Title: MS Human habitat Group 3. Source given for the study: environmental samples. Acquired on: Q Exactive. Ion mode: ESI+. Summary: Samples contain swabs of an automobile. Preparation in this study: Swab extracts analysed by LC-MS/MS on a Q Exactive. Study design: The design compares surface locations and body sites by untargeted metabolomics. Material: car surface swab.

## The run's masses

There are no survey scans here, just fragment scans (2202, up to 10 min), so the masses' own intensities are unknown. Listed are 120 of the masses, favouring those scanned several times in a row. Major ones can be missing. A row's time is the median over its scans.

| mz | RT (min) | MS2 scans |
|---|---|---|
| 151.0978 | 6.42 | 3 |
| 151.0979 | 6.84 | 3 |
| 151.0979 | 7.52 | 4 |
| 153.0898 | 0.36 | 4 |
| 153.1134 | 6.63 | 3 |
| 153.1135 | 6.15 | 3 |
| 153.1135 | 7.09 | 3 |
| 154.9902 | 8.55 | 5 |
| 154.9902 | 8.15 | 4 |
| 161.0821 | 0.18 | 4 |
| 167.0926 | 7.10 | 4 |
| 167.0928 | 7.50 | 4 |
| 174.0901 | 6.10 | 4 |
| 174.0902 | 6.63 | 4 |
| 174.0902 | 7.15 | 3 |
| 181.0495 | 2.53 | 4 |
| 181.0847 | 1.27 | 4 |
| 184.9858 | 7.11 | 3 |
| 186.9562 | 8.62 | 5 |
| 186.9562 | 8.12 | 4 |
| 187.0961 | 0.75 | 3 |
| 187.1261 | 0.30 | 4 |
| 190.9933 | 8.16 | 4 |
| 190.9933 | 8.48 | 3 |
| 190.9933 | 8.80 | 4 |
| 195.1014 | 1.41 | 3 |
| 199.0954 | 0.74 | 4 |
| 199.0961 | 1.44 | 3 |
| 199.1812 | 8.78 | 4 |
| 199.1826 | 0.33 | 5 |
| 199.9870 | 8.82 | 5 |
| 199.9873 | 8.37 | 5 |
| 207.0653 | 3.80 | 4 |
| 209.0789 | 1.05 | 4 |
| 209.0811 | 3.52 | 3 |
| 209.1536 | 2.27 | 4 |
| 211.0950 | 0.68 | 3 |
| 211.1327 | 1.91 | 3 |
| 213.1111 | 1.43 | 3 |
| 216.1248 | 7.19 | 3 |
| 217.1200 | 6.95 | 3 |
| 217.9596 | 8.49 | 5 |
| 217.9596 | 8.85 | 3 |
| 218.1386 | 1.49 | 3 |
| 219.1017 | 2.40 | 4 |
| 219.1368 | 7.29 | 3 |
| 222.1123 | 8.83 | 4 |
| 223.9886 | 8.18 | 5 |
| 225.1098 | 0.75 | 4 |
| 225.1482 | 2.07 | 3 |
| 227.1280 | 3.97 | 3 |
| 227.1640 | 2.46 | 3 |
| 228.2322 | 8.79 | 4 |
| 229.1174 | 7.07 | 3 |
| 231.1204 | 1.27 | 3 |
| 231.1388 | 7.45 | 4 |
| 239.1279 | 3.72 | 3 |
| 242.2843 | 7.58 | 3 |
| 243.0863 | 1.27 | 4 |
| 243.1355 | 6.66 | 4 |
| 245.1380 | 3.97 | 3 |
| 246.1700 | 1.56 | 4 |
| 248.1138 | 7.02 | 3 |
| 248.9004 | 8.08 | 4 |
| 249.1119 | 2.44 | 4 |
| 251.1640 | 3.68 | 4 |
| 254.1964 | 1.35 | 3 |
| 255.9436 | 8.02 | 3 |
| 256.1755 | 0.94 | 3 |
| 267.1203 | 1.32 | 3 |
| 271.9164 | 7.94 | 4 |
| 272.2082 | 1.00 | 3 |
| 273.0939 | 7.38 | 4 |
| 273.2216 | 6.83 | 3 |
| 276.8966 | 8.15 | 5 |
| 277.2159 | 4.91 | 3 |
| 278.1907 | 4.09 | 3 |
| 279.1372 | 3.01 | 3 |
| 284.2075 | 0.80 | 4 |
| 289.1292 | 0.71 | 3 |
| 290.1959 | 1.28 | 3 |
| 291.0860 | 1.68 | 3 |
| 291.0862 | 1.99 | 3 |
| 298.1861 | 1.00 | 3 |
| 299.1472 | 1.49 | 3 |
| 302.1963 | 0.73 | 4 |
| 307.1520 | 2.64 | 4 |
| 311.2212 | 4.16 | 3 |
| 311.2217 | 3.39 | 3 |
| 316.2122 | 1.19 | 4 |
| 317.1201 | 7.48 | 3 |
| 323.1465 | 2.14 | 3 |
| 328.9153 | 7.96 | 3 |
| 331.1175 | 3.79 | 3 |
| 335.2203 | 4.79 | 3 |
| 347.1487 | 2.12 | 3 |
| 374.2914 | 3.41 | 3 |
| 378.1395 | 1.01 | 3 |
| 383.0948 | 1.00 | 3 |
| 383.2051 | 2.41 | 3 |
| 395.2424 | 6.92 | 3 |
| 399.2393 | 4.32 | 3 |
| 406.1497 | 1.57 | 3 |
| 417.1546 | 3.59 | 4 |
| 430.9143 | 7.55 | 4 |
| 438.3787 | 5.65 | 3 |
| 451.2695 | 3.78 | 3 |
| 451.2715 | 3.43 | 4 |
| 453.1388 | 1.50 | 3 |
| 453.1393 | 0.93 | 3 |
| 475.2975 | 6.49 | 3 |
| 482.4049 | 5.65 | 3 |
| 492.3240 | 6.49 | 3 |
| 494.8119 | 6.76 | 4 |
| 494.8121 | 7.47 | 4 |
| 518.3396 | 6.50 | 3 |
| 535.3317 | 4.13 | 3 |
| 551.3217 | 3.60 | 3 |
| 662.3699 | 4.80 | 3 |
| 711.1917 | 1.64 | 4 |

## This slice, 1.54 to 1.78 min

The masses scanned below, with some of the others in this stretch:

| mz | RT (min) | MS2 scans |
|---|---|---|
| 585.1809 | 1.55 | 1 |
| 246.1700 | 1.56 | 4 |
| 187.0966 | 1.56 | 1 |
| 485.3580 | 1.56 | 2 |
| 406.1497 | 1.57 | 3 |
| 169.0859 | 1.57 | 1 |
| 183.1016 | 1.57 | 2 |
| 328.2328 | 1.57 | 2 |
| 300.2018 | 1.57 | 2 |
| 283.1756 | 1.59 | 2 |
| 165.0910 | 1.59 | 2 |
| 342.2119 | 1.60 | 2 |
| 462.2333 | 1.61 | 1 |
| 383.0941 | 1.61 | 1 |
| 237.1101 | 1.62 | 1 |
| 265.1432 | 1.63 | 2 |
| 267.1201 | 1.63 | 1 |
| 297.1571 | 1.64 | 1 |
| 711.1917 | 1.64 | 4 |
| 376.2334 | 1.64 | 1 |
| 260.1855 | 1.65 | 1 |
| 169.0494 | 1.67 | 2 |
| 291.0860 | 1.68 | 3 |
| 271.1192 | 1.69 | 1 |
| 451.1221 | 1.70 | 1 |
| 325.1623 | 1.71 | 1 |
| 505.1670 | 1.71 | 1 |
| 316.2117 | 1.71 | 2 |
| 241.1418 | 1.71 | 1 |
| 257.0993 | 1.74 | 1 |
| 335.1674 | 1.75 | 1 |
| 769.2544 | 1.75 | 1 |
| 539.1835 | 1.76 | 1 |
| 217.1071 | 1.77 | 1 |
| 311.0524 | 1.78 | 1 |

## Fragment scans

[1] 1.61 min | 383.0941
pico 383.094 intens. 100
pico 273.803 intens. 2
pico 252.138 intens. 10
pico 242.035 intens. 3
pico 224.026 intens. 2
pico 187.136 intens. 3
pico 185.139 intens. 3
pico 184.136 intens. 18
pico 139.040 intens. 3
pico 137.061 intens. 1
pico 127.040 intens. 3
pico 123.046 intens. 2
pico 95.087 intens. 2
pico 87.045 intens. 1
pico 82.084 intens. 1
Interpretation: Tentative composition C15H20NaO10+. This scan alone may not settle the call.

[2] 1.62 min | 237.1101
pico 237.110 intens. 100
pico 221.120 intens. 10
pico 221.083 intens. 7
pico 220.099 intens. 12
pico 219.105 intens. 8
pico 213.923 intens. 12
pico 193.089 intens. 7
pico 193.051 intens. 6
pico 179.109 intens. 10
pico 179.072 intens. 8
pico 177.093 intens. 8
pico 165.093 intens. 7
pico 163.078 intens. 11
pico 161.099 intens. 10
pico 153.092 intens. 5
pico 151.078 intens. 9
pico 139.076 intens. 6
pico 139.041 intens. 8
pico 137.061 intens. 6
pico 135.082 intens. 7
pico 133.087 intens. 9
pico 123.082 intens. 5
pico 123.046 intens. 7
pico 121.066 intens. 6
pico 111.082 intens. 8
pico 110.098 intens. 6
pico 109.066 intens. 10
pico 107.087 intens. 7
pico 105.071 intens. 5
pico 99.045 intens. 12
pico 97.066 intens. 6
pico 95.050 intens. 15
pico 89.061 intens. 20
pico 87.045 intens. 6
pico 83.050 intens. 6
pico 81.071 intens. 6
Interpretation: Tentative composition C11H18NaO4+. This spectrum alone may not be enough to confirm it.

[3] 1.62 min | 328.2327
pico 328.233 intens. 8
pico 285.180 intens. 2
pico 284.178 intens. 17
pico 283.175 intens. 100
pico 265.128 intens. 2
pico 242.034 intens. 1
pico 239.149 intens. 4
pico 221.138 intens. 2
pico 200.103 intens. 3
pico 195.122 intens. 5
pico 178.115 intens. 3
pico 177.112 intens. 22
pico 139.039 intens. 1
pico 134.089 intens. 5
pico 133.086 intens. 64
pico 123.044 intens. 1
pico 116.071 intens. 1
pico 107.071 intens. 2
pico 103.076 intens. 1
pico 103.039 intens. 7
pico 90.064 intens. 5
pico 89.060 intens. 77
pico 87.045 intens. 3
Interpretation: Tentatively CCOCCOCCOCCOCCOCCOCCO (C14H30O7, [M+NH4]+).
Chance of each structure for C14H30O7 [M+NH4]+: CCOCCOCCOCCOCCOCCOCCO 62%; other 38%
Peak formulas, by exact mass: m/z 89.060 C4H9O2+; m/z 103.039 C4H7O3+; m/z 133.086 C6H13O3+; m/z 177.112 C8H17O4+; m/z 195.122 C8H19O5+; m/z 239.149 C10H23O6+ loss of C4H11NO; m/z 283.175 C12H27O7+ loss of C2H7N; m/z 328.233 C14H34NO7+ precursor

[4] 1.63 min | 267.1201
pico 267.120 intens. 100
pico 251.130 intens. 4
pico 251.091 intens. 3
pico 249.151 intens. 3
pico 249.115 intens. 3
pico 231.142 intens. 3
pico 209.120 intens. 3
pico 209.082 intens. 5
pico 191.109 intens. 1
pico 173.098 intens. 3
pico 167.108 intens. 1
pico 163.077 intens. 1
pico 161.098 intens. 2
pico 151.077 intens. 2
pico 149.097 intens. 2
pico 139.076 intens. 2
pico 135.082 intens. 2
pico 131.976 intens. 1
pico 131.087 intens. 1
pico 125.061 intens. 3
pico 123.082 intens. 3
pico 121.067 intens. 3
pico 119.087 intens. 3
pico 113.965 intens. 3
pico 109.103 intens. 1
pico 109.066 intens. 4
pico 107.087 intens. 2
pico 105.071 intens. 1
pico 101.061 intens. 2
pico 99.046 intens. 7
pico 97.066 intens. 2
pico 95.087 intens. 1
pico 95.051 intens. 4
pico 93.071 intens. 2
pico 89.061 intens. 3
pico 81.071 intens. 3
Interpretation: Tentative composition C12H20NaO5+. This scan alone may not settle the call.

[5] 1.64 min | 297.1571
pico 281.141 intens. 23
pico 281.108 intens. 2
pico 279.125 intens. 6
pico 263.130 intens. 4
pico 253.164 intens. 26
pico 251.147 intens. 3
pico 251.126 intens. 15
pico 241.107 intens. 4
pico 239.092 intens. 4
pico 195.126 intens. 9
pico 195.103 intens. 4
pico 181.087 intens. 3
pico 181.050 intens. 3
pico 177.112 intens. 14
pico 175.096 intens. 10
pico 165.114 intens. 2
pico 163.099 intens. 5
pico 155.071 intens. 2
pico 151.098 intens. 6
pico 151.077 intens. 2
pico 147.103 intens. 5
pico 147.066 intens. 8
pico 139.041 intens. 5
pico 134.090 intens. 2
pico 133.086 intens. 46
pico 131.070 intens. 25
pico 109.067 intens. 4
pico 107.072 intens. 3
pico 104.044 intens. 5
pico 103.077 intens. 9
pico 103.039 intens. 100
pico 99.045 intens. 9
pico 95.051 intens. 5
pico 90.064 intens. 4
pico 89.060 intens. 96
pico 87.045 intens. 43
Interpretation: Reads as magnesium adduct ion (MgC17H23NO2+).

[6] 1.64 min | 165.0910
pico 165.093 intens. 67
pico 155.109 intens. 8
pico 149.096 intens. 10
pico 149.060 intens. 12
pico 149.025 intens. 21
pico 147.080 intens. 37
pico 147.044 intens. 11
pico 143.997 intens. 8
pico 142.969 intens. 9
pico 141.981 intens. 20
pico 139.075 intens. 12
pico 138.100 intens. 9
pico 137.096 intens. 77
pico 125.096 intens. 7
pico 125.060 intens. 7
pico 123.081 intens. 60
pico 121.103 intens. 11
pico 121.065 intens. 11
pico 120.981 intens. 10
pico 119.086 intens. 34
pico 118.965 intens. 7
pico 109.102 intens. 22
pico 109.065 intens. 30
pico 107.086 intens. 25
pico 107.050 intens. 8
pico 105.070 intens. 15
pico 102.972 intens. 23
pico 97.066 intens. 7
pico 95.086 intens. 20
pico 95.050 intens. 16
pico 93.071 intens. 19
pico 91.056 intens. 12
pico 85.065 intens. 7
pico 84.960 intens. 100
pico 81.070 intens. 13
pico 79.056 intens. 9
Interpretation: Neutral losses: H2O to 147.080, CO to 137.096, CH2O2 to 119.086, C2H4O2 to 105.070. By mass alone: 149.096 C10H13O+, 137.096 C9H13O+, 125.060 C7H9O2+, 121.065 C8H9O+, 119.086 C9H11+, 109.102 C8H13+, 109.065 C7H9O+, 107.086 C8H11+, 107.050 C7H7O+, 105.070 C8H9+, 95.086 C7H11+, 95.050 C6H7O+, 85.065 C5H9O+, 81.070 C6H9+.

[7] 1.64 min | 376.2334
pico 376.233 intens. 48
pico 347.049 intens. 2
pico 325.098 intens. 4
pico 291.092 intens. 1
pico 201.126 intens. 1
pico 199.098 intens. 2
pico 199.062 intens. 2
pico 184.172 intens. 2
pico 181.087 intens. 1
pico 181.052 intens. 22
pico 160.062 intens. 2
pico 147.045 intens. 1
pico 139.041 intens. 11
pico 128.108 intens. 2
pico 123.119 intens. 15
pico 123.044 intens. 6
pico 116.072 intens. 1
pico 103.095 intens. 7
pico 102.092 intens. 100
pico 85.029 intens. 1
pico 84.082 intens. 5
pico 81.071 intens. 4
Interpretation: By mass alone: 123.044 C7H7O2+, 102.092 C5H12NO+. Ranked ion formulas (unconfirmed): C18H34NO7+ 0.26.

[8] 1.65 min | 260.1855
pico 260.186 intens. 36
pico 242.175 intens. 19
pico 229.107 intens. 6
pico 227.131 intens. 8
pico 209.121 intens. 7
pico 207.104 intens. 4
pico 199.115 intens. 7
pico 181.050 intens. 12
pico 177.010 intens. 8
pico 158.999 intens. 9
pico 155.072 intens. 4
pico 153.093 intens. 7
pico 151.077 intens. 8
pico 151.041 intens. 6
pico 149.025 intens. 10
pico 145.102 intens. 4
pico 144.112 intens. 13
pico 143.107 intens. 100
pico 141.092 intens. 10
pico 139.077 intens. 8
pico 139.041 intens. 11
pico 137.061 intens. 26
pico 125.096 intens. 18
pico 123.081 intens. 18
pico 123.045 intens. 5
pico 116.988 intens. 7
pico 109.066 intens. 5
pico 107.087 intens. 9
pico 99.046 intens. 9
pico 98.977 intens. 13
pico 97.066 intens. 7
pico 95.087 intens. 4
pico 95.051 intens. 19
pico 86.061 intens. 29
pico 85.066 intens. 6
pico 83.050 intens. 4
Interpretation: Tentative composition C13H26NO4+. This spectrum alone may not be enough to confirm it.
Peak formulas, by exact mass: m/z 109.066 C7H9O+; m/z 143.107 C8H15O2+; m/z 242.175 C13H24NO3+ loss of H2O; m/z 260.186 C13H26NO4+ precursor

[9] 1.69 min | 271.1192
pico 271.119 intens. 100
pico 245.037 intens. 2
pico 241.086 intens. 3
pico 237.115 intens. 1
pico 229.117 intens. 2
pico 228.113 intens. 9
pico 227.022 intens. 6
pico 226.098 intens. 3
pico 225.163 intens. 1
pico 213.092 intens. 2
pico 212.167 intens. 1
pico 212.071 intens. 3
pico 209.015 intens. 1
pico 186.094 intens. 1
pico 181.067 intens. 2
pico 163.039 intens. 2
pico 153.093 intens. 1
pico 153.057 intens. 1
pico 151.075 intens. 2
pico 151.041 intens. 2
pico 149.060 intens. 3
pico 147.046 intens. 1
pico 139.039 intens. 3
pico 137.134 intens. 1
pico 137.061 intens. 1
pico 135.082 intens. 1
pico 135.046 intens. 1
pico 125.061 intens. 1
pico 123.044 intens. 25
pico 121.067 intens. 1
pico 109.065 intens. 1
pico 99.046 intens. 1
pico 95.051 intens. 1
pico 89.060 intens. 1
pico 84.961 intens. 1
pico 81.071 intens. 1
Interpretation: Neutral losses: HNCO to 228.113, CH3NO to 226.098. By mass alone: 139.039 C7H7O3+, 123.044 C7H7O2+, 109.065 C7H9O+, 89.060 C4H9O2+. Ranked ion formulas (unconfirmed): C14H15N4O2+ 0.33.

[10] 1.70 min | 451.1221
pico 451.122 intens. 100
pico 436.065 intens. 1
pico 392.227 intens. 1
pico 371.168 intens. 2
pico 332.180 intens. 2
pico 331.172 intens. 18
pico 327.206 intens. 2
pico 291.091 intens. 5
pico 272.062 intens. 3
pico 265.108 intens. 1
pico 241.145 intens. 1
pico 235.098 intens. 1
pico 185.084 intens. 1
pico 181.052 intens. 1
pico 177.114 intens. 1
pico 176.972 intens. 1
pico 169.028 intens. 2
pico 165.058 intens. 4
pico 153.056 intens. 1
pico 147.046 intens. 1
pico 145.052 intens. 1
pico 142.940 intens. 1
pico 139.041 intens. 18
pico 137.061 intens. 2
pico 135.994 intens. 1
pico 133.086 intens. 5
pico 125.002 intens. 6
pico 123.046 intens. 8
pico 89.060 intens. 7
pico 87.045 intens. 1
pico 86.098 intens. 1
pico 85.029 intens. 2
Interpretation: By mass alone: 133.086 C6H13O3+, 89.060 C4H9O2+. Possible markers: 133.086 (polyethylene glycol unit), 89.060 (polyethylene glycol unit).

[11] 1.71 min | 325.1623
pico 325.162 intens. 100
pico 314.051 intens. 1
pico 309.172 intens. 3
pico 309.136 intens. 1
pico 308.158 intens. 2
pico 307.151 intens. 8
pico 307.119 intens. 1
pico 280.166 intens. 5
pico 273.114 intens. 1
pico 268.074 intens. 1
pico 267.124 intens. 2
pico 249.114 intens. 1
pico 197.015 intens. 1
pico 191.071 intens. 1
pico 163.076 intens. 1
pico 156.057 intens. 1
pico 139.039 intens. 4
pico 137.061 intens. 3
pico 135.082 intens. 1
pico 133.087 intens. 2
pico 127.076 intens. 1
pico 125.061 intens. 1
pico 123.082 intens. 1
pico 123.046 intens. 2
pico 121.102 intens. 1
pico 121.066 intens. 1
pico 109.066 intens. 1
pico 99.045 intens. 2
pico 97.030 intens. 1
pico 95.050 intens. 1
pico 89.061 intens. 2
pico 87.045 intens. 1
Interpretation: Likely formula C15H26O6 ([M+Na]+, ion C15H26NaO6+).

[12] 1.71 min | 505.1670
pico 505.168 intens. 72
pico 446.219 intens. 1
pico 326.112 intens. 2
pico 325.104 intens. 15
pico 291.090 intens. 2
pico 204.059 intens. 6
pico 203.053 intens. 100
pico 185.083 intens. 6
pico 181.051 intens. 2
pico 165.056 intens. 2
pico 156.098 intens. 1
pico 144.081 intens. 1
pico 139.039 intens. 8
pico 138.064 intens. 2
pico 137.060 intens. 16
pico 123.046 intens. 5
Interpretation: Tentatively Hovetrichoside A, COc1cc(C(CO)C(OC2OC(CO)C(O)C(O)C2O)c2ccc(O)c(OC)c2)ccc1O or a related isomer (C23H30O11, [M+Na]+).
Peak formulas, by exact mass: m/z 137.060 C8H9O2+; m/z 139.039 C7H7O3+; m/z 203.053 C6H12NaO6+; m/z 325.104 C17H18NaO5+; m/z 505.168 C23H30NaO11+ precursor

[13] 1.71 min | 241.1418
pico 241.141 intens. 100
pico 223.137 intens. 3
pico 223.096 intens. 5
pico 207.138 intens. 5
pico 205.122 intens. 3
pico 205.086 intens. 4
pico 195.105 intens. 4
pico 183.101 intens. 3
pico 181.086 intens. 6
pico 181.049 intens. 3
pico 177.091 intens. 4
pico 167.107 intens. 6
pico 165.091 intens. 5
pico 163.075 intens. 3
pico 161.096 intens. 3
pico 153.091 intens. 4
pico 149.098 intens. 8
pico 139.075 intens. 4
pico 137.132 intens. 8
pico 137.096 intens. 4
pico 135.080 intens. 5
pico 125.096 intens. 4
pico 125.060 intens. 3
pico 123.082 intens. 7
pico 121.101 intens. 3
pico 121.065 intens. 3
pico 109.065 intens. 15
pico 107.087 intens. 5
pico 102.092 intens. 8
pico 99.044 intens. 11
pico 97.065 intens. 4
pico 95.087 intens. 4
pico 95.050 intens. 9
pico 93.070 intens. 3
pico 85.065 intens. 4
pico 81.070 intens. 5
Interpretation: Neutral losses: 2 H2O to 205.122. By mass alone: 137.132 C10H17+, 137.096 C9H13O+, 125.060 C7H9O2+, 121.101 C9H13+, 121.065 C8H9O+, 109.065 C7H9O+, 102.092 C5H12NO+, 85.065 C5H9O+.

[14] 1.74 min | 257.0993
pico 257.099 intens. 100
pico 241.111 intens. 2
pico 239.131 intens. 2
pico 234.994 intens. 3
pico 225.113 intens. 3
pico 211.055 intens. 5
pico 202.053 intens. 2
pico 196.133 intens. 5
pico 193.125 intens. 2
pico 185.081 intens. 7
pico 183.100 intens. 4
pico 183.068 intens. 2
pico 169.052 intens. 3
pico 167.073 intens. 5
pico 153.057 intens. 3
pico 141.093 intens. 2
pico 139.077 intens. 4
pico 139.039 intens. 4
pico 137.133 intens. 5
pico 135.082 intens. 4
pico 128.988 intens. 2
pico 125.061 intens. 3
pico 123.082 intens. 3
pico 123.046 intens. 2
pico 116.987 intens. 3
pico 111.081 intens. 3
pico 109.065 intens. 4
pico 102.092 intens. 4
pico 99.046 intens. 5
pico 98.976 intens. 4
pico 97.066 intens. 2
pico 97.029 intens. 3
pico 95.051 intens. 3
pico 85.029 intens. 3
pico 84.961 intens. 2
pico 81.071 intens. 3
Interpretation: Tentative composition C10H18NaO6+. Another ion of the same compound would help confirm this.

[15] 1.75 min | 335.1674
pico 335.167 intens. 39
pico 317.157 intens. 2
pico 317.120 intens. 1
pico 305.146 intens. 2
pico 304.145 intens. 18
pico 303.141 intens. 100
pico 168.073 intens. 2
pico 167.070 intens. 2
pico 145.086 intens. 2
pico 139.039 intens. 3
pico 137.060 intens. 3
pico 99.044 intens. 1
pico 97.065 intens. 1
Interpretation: Neutral losses: CH4O to 303.141. Ranked ion formulas (unconfirmed): C13H28NaO8+ 0.45; C19H27O3S+ 0.28.

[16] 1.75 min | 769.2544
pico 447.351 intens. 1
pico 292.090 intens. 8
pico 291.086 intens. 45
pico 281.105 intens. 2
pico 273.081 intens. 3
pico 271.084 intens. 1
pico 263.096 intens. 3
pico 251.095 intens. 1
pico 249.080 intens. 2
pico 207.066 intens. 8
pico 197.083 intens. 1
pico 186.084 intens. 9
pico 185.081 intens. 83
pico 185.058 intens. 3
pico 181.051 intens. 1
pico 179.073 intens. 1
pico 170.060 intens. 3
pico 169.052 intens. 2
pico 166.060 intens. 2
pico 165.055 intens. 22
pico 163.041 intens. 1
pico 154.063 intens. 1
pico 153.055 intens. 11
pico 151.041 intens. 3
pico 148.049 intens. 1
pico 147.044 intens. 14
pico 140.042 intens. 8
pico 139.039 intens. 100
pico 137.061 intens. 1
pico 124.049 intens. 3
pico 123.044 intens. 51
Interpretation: Tentative composition C35H45O19+.
Peak formulas, by exact mass: m/z 123.044 C7H7O2+; m/z 139.039 C7H7O3+; m/z 147.044 C9H7O2+; m/z 153.055 C8H9O3+; m/z 165.055 C9H9O3+; m/z 185.081 C9H13O4+; m/z 207.066 C11H11O4+; m/z 291.086 C15H15O6+

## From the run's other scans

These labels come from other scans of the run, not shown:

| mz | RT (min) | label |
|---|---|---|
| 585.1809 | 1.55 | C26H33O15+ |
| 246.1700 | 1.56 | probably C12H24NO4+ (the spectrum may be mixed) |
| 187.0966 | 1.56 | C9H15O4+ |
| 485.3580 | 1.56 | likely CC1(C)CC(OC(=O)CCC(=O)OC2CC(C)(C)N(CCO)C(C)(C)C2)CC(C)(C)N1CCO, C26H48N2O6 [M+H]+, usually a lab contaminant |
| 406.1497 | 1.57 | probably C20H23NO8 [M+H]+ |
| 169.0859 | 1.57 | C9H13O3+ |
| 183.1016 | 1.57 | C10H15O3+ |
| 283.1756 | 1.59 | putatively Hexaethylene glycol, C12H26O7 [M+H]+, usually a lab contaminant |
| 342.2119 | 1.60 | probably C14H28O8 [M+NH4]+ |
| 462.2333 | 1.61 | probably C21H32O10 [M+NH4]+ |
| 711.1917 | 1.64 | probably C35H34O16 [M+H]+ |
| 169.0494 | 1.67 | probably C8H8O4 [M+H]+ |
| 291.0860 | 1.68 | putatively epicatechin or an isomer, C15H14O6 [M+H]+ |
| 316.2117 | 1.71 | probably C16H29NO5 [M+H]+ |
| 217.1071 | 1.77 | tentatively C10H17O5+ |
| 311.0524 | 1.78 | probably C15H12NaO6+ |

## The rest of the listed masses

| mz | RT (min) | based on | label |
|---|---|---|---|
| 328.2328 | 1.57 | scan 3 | tentatively CCOCCOCCOCCOCCOCCOCCO, C14H30O7 [M+NH4]+, usually a lab contaminant |
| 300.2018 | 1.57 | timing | probably [M+NH4]+ of the molecule that gives 283.1756 (putatively Hexaethylene glycol), usually a lab contaminant |
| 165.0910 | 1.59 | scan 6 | no label |
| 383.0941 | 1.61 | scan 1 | tentatively C15H20NaO10+ |
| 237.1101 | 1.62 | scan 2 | tentatively C11H18NaO4+ |
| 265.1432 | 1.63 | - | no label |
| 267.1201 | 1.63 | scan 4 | tentatively C12H20NaO5+ |
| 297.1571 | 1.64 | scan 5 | probably a magnesium adduct ion |
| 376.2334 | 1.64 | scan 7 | no label |
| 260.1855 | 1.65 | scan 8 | tentatively C13H26NO4+ |
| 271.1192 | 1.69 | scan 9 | no label |
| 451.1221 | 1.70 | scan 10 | no label |
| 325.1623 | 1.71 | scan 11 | probably C15H26O6 [M+Na]+ |
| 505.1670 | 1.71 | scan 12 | tentatively Hovetrichoside A or an isomer, C23H30O11 [M+Na]+ |
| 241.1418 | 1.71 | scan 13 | no label |
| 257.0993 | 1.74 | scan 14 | tentatively C10H18NaO6+ |
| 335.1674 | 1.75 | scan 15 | no label |
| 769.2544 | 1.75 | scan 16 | tentatively C35H45O19+ |
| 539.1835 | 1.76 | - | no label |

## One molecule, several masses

- At 1.59 min, 2 masses probably come from one molecule, putatively Hexaethylene glycol (C12H26O7), usually a lab contaminant: 283.1756 [M+H]+ and 300.2018 [M+NH4]+.